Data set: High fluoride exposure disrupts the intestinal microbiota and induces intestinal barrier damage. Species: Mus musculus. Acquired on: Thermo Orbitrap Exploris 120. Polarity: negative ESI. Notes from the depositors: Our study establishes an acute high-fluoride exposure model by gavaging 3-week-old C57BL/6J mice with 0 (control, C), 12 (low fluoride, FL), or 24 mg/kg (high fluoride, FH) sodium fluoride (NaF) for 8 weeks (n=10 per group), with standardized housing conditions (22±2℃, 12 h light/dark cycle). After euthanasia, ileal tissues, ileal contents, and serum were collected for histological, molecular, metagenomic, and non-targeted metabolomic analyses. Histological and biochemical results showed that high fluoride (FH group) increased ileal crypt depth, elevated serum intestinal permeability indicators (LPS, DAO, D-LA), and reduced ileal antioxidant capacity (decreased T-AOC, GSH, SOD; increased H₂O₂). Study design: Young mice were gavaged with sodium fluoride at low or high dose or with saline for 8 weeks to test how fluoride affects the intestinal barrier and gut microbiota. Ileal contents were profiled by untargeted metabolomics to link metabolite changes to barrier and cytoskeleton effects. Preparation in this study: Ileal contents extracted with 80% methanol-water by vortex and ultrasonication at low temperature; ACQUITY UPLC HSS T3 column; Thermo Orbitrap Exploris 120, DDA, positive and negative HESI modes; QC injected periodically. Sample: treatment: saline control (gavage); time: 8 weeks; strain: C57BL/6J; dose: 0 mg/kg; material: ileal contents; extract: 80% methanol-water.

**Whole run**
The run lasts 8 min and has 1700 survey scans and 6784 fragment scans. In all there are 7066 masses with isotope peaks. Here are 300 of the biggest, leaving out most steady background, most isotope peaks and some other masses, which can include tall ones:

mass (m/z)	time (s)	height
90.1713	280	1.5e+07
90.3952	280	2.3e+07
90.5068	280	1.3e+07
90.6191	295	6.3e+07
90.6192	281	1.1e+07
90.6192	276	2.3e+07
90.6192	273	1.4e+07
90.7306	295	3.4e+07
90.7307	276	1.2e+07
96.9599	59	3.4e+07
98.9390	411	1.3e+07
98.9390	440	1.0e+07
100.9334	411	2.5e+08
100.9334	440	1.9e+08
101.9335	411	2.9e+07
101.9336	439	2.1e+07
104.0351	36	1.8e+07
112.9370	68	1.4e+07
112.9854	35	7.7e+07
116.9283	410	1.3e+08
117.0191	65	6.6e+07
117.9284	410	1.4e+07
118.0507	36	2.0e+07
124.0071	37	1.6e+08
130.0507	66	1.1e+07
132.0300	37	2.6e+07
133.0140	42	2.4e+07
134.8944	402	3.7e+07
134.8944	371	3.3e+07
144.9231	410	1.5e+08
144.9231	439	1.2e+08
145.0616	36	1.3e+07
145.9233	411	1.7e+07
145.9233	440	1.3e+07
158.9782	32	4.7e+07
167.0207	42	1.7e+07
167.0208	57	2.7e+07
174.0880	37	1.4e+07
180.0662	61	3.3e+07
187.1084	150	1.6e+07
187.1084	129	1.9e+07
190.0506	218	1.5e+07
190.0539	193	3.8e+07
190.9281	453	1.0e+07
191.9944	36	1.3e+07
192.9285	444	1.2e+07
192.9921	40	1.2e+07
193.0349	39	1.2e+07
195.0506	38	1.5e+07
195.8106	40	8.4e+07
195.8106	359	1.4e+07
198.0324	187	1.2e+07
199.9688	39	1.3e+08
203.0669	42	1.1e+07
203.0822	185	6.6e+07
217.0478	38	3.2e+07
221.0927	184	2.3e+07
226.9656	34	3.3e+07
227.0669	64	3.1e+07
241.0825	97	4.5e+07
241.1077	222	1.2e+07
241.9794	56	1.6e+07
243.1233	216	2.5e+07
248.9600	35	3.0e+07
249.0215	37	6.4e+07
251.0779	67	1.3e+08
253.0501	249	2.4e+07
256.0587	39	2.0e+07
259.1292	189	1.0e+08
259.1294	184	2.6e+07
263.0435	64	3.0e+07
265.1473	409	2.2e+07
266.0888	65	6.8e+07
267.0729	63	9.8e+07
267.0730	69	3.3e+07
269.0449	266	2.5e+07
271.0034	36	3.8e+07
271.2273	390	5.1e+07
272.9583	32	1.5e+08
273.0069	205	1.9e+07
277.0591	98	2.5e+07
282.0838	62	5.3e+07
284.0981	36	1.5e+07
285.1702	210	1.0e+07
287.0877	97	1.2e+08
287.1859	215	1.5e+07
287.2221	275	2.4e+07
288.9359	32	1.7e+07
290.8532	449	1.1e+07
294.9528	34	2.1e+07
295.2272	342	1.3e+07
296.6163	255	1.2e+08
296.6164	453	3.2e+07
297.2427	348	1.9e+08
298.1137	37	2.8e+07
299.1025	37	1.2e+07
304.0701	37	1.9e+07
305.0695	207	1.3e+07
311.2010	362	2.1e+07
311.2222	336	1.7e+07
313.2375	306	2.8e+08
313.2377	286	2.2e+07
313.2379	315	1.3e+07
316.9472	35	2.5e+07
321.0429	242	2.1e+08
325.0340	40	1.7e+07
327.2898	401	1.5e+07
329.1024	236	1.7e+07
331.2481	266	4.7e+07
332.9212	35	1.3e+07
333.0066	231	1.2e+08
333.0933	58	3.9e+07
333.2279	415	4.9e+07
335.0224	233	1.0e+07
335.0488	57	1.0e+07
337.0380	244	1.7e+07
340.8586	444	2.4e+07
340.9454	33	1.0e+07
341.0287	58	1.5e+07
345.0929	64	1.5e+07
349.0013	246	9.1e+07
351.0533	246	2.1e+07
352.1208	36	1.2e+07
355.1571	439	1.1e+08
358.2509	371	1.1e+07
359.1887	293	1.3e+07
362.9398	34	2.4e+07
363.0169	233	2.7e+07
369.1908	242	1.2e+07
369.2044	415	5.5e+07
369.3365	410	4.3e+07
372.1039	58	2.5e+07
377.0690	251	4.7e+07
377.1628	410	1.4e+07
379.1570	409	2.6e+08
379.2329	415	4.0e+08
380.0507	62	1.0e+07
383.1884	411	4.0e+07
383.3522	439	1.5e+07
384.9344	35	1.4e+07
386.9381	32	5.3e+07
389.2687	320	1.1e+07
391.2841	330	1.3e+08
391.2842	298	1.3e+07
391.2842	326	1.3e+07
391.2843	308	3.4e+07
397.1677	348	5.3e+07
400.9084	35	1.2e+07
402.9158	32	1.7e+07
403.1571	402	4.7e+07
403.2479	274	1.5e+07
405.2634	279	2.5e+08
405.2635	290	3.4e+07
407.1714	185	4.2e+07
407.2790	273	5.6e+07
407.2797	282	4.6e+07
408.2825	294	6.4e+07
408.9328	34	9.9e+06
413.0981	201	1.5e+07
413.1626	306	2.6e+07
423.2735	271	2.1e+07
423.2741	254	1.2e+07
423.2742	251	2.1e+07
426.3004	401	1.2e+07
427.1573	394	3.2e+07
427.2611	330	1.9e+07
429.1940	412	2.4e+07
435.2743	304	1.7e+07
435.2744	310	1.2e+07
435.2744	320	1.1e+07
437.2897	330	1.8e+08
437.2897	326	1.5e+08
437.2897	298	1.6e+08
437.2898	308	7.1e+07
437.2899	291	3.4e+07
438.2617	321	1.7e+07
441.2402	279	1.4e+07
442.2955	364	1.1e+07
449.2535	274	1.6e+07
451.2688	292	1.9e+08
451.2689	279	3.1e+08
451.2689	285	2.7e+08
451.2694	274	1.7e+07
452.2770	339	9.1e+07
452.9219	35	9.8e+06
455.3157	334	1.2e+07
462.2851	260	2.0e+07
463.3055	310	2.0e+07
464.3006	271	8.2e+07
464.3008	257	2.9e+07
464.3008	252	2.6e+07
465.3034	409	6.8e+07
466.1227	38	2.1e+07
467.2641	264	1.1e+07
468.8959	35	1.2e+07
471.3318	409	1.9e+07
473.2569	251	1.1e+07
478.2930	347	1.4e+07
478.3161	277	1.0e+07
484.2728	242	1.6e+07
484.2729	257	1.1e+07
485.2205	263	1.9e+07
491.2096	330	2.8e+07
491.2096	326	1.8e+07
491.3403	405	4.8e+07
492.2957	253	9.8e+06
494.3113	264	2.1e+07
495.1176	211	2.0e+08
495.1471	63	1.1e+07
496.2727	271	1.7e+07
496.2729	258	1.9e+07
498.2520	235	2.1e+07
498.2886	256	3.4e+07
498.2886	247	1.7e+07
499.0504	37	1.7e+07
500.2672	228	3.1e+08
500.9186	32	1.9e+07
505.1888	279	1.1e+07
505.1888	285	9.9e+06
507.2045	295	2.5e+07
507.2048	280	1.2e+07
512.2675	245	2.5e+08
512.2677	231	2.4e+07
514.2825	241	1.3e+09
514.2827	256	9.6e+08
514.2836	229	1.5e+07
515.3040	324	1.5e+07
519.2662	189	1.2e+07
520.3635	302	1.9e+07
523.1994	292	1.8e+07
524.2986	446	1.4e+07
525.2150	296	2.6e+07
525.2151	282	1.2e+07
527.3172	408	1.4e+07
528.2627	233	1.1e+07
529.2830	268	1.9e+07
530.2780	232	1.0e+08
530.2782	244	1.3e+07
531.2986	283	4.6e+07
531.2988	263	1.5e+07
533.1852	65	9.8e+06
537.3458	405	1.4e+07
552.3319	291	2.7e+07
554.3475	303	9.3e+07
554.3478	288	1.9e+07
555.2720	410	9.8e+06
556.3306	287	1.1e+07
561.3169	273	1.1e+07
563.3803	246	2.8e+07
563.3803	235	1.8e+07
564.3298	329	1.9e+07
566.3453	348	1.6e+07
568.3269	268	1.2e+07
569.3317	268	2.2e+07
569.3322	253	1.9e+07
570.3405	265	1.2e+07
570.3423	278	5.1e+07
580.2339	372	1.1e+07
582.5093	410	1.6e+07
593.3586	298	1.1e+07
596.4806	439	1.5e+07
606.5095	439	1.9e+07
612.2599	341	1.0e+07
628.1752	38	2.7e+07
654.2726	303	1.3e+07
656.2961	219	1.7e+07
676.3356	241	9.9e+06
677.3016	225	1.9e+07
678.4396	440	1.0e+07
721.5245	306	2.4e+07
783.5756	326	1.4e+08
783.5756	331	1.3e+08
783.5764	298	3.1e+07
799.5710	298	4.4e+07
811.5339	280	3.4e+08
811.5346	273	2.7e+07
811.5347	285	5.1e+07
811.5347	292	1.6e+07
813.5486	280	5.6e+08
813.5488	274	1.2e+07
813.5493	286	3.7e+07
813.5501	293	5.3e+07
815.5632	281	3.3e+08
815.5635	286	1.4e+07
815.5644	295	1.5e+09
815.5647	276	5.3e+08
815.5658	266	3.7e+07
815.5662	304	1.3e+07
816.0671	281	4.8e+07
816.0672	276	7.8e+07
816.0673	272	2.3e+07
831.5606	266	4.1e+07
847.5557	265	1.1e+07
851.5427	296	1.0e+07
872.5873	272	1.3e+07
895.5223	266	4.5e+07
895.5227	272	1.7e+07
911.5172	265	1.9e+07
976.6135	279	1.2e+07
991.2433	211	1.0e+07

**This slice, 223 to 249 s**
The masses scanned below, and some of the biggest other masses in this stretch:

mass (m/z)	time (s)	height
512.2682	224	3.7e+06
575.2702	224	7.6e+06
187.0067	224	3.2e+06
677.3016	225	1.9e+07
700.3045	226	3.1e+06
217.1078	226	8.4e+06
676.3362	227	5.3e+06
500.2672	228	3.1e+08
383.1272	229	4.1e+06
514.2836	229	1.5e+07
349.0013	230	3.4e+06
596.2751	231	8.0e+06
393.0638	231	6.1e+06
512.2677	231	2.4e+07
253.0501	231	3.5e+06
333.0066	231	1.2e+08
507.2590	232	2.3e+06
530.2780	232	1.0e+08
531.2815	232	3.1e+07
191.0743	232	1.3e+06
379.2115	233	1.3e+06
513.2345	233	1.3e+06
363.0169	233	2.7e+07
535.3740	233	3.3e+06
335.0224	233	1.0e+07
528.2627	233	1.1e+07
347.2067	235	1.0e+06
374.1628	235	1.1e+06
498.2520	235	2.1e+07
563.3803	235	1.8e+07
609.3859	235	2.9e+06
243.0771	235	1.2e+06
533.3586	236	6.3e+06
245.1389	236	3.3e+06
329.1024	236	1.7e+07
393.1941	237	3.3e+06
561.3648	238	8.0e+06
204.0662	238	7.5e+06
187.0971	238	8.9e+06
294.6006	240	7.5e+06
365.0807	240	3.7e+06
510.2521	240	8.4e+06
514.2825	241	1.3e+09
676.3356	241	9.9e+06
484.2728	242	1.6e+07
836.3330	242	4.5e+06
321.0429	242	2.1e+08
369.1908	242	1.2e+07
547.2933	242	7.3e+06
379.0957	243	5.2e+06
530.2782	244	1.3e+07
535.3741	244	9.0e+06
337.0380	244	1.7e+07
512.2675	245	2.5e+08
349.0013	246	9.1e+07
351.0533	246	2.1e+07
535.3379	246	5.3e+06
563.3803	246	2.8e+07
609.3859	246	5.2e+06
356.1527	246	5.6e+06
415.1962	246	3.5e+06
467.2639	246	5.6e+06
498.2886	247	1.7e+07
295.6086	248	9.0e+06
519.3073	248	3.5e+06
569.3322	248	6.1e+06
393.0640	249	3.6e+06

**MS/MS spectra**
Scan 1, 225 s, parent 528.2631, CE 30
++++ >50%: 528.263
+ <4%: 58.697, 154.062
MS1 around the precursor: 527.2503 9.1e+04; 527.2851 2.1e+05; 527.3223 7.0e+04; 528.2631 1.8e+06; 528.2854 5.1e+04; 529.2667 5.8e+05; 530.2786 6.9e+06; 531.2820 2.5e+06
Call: Tentative composition C26H42NO8S-. A better scan would help confirm this.

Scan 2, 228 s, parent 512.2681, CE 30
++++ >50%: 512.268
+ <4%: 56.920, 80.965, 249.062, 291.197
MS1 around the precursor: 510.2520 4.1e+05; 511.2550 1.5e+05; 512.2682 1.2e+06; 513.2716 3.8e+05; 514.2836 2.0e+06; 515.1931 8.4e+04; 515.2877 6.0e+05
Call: Tentative composition C26H42NO7S-. Another ion of the same compound would help confirm this.

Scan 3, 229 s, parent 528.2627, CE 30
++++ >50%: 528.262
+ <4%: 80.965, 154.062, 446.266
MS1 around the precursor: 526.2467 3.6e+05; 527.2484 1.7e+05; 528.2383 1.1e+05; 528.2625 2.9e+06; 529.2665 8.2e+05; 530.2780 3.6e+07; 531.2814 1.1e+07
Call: Tentative composition C26H42NO8S-. A better scan would help confirm this.
Peak formulas, by exact mass:
  80.965 HO3S-
  446.266 C26H38O6-•
  528.262 precursor
Ranked candidates for C26H43NO8S [M-H]-:
  19% CC(C=CC(=O)NCCS(=O)(=O)O)C1CCC2C3C(O)C(O)C4CC(O)CCC4(C)C3CC(O)C12C
  3% CC(CCC(=O)NCCS(=O)(=O)O)C1CCC2C3C(O)C(O)C4CC(=O)CCC4(C)C3CC(O)C12C
  78% not listed

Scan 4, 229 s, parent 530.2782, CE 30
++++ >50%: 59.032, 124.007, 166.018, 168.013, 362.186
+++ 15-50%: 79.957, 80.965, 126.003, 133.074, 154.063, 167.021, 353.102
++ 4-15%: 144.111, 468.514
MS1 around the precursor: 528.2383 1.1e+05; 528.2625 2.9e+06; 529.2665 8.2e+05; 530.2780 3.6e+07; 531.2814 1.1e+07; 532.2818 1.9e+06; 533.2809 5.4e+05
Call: Tentative composition C26H44NO8S-.

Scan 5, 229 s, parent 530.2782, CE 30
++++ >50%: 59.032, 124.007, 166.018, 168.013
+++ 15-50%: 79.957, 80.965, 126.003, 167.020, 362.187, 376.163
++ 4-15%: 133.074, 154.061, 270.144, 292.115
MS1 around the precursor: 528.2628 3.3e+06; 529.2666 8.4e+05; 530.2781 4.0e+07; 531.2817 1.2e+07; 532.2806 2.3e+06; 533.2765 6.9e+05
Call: Tentative composition C26H44NO8S-.
Peak formulas, by exact mass:
  80.965 HO3S-
  124.007 C2H6NO3S-
  166.018 C4H8NO4S-
  168.013 C7H6NO2S-
  270.144 C18H22S-•

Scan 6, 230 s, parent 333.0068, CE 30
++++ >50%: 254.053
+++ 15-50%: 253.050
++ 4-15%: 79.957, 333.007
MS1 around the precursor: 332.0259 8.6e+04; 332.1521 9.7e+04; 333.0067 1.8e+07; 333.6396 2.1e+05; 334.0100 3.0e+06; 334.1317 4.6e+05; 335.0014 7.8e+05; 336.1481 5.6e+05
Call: Tentative composition C15H9O7S-. A better scan would help confirm this. Much of the strong signal is not assigned to this ion.

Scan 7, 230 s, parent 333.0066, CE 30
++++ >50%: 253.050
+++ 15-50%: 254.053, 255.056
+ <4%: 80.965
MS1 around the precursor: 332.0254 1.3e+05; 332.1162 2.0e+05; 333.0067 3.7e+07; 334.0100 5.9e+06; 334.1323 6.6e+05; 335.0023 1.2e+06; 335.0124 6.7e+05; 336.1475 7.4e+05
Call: Likely formula C15H10O7S ([M-H]-, ion C15H9O7S-).
Peak formulas, by exact mass:
  253.050 C15H9O4- (loss of SO3)
Ranked candidates for C15H10O7S [M-H]-:
  5% Daidzein 4'-sulfate, O=c1c(-c2ccc(OS(=O)(=O)O)cc2)coc2cc(O)ccc12
  5% (8-hydroxy-4-oxo-2-phenylchromen-7-yl) hydrogen sulfate, O=c1cc(-c2ccccc2)oc2c(O)c(OS(=O)(=O)O)ccc12
  3% O=c1cc(-c2ccc(OS(=O)(=O)O)c(O)c2)oc2ccccc12 (in silico)
  87% not listed

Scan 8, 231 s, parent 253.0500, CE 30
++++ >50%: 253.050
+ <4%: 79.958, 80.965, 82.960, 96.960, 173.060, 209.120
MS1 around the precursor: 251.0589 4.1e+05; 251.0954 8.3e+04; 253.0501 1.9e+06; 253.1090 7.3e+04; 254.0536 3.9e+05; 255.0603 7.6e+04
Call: Elutes with scan 7, whose fragments include this mass, so it may be a piece broken off in the ion source. Without that clue: Likely inorganic or metal-containing ion.

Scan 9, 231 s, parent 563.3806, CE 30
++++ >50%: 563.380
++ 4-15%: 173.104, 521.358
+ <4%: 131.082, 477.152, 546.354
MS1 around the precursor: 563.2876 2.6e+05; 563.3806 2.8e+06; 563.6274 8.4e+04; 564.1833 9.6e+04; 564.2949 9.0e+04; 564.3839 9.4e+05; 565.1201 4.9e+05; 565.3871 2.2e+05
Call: Likely Arg-CA, CC(CCC(=O)NC(CCCNC(=N)N)C(=O)O)C1CCC2C3C(O)CC4CC(O)CCC4(C)C3CC(O)C12C or a close isomer (C30H52N4O6, [M-H]-). Class: Steroids and steroid derivatives.
Peak formulas, by exact mass:
  131.082 C5H11N2O2-
  173.104 C6H13N4O2-
  521.358 C29H49N2O6- (loss of CH2N2)
  546.354 C30H48N3O6- (loss of NH3)
  563.380 precursor

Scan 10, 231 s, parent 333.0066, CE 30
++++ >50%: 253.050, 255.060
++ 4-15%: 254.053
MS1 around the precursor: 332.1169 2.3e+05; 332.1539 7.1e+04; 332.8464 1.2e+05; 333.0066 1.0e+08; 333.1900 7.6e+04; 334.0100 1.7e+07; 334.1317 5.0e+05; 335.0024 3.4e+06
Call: Likely formula C15H10O7S ([M-H]-, ion C15H9O7S-).
Peak formulas, by exact mass:
  253.050 C15H9O4- (loss of SO3)
Ranked candidates for C15H10O7S [M-H]-:
  5% Daidzein 4'-sulfate, O=c1c(-c2ccc(OS(=O)(=O)O)cc2)coc2cc(O)ccc12
  5% (8-hydroxy-4-oxo-2-phenylchromen-7-yl) hydrogen sulfate, O=c1cc(-c2ccccc2)oc2c(O)c(OS(=O)(=O)O)ccc12
  3% O=c1cc(-c2ccc(OS(=O)(=O)O)c(O)c2)oc2ccccc12 (in silico)
  87% not listed

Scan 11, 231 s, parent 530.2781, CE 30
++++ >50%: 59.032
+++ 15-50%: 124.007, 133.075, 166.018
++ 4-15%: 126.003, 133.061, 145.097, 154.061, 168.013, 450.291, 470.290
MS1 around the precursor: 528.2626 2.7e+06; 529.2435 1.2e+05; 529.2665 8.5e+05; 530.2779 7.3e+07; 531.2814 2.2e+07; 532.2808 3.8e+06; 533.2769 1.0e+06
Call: Tentative composition C26H44NO8S-. A better scan would help confirm this. Much of the strong signal is not assigned to this ion.

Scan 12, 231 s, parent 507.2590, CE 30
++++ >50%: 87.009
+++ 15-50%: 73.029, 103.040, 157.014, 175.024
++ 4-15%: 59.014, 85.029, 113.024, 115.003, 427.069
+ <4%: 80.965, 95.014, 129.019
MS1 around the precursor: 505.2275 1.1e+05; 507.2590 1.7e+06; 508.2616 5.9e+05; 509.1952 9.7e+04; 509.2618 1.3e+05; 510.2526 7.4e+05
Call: Likely formula C27H40O9 ([M-H]-, ion C27H39O9-). A better scan would help confirm this.
Peak formulas, by exact mass:
  59.014 C2H3O2-
  73.029 C3H5O2-
  85.029 C4H5O2-
  87.009 C3H3O3-
  103.040 C4H7O3-
  113.024 C5H5O3-
  115.003 C4H3O4-
  157.014 C6H5O5-
  175.024 C6H7O6-

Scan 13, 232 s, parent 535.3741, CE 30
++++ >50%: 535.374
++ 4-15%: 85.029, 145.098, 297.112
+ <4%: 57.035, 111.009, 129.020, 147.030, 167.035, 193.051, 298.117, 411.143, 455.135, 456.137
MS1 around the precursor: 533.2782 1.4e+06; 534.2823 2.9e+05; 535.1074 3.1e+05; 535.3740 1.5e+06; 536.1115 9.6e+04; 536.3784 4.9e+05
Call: Likely formula C30H52N2O6 ([M-H]-, ion C30H51N2O6-). A better scan would help confirm this.
Peak formulas, by exact mass:
  57.035 C3H5O-
  85.029 C4H5O2-
  111.009 C5H3O3-
  129.020 C5H5O4-
  145.098 C6H13N2O2-
  147.030 C5H7O5-
  167.035 C8H7O4-
  193.051 C10H9O4-
  535.374 precursor
Ranked candidates for C30H52N2O6 [M-H]-:
  9% CC(CCC(=O)NCCCCC(N)C(=O)O)C1CCC2C3C(O)CC4CC(O)CCC4(C)C3CC(O)C12C (in silico)
  8% Lys-CA, CC(CCC(=O)NC(CCCCN)C(=O)O)C1CCC2C3C(O)CC4CC(O)CCC4(C)C3CC(O)C12C
  83% not listed

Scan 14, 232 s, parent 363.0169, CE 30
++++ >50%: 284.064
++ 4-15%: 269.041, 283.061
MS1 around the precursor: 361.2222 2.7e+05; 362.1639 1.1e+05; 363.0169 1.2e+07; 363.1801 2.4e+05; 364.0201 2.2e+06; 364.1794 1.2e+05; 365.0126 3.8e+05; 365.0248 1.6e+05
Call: The ion is C16H11O8S-. A better scan would help confirm this. Much of the strong signal is not assigned to this ion.

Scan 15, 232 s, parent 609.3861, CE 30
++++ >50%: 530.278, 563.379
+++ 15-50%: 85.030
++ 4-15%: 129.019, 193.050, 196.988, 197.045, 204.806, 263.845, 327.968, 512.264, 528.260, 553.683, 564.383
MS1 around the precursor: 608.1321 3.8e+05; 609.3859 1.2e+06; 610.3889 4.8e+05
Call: Elutes with scan 9, and together they fit one molecule, C30H52N4O6, as [M-H]- there and [M+HCOO]- here. So this ion is probably C31H53N4O8-.

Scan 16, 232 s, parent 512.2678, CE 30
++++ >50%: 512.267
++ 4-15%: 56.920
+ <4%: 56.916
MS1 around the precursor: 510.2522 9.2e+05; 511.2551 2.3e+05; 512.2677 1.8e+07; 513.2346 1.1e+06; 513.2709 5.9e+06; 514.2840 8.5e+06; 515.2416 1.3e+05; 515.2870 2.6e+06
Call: Tentative composition C26H42NO7S-. Another ion of the same compound would help confirm this.

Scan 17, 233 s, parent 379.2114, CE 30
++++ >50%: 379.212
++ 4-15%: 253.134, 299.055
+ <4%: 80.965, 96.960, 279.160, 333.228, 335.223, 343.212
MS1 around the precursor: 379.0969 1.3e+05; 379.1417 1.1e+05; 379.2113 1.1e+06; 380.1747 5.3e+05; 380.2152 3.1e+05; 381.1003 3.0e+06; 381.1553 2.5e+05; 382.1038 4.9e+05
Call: Tentative composition C21H31O6-. A better scan would help confirm this.

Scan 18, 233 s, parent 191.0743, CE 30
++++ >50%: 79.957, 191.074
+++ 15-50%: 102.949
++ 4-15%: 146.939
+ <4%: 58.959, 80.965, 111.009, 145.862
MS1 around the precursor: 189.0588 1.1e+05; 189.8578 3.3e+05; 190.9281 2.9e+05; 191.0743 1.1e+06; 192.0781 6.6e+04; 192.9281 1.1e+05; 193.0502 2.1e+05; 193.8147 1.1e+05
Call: Tentative composition C8H15O3S-.

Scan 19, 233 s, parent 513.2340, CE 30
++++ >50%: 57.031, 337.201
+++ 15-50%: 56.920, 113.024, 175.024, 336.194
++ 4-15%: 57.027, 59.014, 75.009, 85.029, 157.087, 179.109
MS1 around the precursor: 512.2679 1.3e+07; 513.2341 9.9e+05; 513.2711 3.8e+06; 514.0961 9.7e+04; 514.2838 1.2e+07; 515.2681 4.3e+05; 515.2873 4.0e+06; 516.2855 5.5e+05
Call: Likely formula C25H38O11 ([M-H]-, ion C25H37O11-). A better scan would help confirm this. The spectrum may be mixed.
Peak formulas, by exact mass:
  59.014 C2H3O2-
  75.009 C2H3O3-
  85.029 C4H5O2-
  113.024 C5H5O3-
  157.087 C8H13O3-
  175.024 C6H7O6-
  336.194 C19H28O5-•
  337.201 C19H29O5-

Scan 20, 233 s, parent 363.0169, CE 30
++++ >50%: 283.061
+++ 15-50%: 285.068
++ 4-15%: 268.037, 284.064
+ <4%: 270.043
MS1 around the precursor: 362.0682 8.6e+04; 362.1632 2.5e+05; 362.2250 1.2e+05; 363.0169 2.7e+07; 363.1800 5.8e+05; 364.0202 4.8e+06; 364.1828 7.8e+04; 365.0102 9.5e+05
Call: Likely formula C16H12O8S ([M-H]-, ion C16H11O8S-).
Peak formulas, by exact mass:
  283.061 C16H11O5- (loss of SO3)

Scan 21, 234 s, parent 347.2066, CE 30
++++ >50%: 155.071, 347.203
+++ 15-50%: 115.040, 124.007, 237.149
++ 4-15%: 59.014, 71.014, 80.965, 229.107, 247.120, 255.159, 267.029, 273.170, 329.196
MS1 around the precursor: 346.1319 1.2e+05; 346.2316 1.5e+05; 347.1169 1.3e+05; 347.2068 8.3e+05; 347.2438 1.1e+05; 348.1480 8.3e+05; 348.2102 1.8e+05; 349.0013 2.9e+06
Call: Formula: undetermined. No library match.

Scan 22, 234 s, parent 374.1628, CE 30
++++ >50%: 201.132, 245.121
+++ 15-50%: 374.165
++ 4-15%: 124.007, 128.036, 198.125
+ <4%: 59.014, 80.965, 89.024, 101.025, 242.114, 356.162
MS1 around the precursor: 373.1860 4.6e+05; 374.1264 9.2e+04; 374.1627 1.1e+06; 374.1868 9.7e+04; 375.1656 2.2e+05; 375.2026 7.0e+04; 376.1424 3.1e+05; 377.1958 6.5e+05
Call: Precursor loses C5H7NO3 to 245.121. Candidate ion formulas, none certain: C17H28NO6S-, score 0.16. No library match.

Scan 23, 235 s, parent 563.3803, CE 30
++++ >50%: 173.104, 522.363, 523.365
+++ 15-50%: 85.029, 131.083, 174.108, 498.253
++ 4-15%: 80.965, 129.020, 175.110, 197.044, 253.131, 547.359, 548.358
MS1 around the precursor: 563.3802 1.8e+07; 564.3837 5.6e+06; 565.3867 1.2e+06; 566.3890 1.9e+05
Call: The ion is C30H51N4O6-.

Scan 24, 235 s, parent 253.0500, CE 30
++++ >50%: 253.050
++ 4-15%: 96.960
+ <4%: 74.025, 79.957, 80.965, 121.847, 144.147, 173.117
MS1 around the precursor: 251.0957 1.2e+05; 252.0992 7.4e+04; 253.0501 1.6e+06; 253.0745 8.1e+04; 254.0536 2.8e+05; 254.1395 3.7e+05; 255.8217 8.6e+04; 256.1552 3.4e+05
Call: Appears at about the same time as scan 7, whose fragments include this mass, so it may be a piece broken off in the ion source. From this scan alone: Tentative composition C15H9O4-. A better scan would help confirm this.

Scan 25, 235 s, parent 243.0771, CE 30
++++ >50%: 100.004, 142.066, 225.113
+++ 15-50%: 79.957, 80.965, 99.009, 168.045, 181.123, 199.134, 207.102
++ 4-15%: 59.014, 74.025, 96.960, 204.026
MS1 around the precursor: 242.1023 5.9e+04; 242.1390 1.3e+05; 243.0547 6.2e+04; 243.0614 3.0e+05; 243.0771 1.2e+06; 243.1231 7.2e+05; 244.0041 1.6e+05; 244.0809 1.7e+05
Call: Tentative composition C13H11N2O3-. This spectrum alone may not be enough to confirm it.
Peak formulas, by exact mass:
  59.014 C2H3O2-
  74.025 C2H4NO2-
  99.009 C4H3O3-
  100.004 C3H2NO3-
  142.066 C10H8N-
  168.045 C11H6NO- (loss of C2H5NO2)
Ranked candidates for C13H12N2O3 [M-H]-:
  20% Indolyl-3-acryloylglycine, O=C(O)CNC(=O)C=Cc1c[nH]c2ccccc12
  15% 2-[3-(1H-indol-2-yl)prop-2-enoylamino]acetic acid, O=C(O)CNC(=O)C=Cc1cc2ccccc2[nH]1
  6% 2-[(2-quinolin-2-ylacetyl)amino]acetic acid, O=C(O)CNC(=O)Cc1ccc2ccccc2n1
  5% 5-[(1R)-1-(1H-indol-3-yl)ethyl]-1,3-oxazolidine-2,4-dione, CC(c1c[nH]c2ccccc12)C1OC(=O)NC1=O
  54% not listed

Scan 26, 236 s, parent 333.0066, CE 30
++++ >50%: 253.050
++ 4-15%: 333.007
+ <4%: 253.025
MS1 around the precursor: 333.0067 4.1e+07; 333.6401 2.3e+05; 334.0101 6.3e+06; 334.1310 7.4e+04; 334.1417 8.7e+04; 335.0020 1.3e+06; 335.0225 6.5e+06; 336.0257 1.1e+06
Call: Likely formula C15H10O7S ([M-H]-, ion C15H9O7S-). A better scan would help confirm this.
Peak formulas, by exact mass:
  253.050 C15H9O4- (loss of SO3)
  333.007 precursor

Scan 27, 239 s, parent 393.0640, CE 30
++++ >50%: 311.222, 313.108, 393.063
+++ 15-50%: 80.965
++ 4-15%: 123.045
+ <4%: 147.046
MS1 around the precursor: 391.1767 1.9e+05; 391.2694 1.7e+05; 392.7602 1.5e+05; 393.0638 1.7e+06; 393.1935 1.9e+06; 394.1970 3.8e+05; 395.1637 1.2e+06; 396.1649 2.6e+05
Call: Likely formula C18H18O8S ([M-H]-, ion C18H17O8S-). A better scan would help confirm this. The spectrum may be mixed.
Peak formulas, by exact mass:
  80.965 HO3S-
  123.045 C7H7O2-
  313.108 C18H17O5- (loss of SO3)
  393.063 precursor

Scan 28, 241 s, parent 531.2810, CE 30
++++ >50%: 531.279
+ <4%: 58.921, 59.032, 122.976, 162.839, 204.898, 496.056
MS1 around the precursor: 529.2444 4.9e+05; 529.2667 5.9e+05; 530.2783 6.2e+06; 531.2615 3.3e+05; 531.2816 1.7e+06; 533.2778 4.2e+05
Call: Tentative composition C26H44NO8S-. What was isolated is the M+1 isotope of that ion.

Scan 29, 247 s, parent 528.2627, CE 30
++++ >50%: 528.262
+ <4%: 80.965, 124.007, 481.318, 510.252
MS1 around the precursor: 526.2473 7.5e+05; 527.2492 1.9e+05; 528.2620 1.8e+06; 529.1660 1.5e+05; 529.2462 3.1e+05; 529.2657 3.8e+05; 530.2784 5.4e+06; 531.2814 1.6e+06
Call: Tentatively CC(C=CC(=O)NCCS(=O)(=O)O)C1CCC2C3C(O)C(O)C4CC(O)CCC4(C)C3CC(O)C12C or a related isomer (C26H43NO8S, [M-H]-). Class: Steroids and steroid derivatives.
Peak formulas, by exact mass:
  80.965 HO3S-
  124.007 C2H6NO3S-
  510.252 C26H40NO7S- (loss of H2O)
  528.262 precursor
Ranked candidates for C26H43NO8S [M-H]-:
  37% CC(C=CC(=O)NCCS(=O)(=O)O)C1CCC2C3C(O)C(O)C4CC(O)CCC4(C)C3CC(O)C12C
  5% CC(CCC(=O)NCCS(=O)(=O)O)C1CCC2C3C(O)C(O)C4CC(=O)CCC4(C)C3CC(O)C12C
  58% not listed

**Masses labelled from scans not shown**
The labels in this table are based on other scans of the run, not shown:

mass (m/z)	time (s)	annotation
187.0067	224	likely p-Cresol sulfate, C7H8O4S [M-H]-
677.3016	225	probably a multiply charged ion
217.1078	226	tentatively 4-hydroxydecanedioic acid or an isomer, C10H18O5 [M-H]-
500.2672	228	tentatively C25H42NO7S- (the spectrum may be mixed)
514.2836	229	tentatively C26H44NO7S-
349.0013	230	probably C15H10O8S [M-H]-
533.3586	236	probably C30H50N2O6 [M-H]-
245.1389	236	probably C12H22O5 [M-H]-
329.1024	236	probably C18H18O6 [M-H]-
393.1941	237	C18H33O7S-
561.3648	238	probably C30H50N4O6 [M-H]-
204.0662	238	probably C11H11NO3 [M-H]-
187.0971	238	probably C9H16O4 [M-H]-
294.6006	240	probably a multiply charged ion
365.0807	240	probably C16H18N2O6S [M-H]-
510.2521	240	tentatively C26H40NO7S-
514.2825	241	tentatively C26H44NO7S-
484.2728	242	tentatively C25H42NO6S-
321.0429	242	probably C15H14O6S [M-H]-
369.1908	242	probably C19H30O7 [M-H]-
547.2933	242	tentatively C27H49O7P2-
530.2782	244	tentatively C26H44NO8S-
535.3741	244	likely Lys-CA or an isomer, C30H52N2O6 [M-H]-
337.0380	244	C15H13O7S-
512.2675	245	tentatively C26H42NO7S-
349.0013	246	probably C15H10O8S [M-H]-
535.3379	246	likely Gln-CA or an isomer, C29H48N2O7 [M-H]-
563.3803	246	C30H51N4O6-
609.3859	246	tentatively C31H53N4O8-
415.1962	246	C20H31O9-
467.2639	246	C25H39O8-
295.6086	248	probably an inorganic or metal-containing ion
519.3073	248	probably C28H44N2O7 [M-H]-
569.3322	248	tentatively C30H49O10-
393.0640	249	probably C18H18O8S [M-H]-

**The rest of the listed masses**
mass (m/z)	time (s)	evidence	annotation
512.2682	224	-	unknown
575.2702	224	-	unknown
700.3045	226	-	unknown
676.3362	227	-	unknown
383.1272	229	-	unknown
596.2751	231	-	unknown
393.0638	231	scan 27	probably C18H18O8S [M-H]- (the spectrum may be mixed)
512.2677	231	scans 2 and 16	tentatively C26H42NO7S-
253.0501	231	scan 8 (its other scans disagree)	probably an inorganic or metal-containing ion
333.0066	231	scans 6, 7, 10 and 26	probably C15H10O7S [M-H]-
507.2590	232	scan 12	probably C27H40O9 [M-H]-
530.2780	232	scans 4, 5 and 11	tentatively C26H44NO8S-
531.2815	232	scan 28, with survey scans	probably an isotope peak of 530.2780
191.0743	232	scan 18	tentatively C8H15O3S-
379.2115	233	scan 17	tentatively C21H31O6-
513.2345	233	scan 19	probably C25H38O11 [M-H]- (the spectrum may be mixed)
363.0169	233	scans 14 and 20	probably C16H12O8S [M-H]-
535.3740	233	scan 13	probably C30H52N2O6 [M-H]-
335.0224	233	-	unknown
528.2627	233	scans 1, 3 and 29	tentatively CC(C=CC(=O)NCCS(=O)(=O)O)C1CCC2C3C(O)C(O)C4CC(O)CCC4(C)C3CC(O)C12C or an isomer, C26H43NO8S [M-H]-
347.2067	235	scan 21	unknown
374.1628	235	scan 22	unknown
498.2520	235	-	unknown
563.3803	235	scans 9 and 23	likely Arg-CA or an isomer, C30H52N4O6 [M-H]-
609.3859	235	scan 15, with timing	probably [M+HCOO]- of the molecule that gives 563.3803 (likely Arg-CA or an isomer)
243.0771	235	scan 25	tentatively C13H11N2O3-
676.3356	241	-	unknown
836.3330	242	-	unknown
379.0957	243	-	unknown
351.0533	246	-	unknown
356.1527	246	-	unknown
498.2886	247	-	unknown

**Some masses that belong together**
- At 235 s, 2 masses probably come from one molecule, likely Arg-CA or an isomer (C30H52N4O6): 563.3803 [M-H]- and 609.3859 [M+HCOO]-.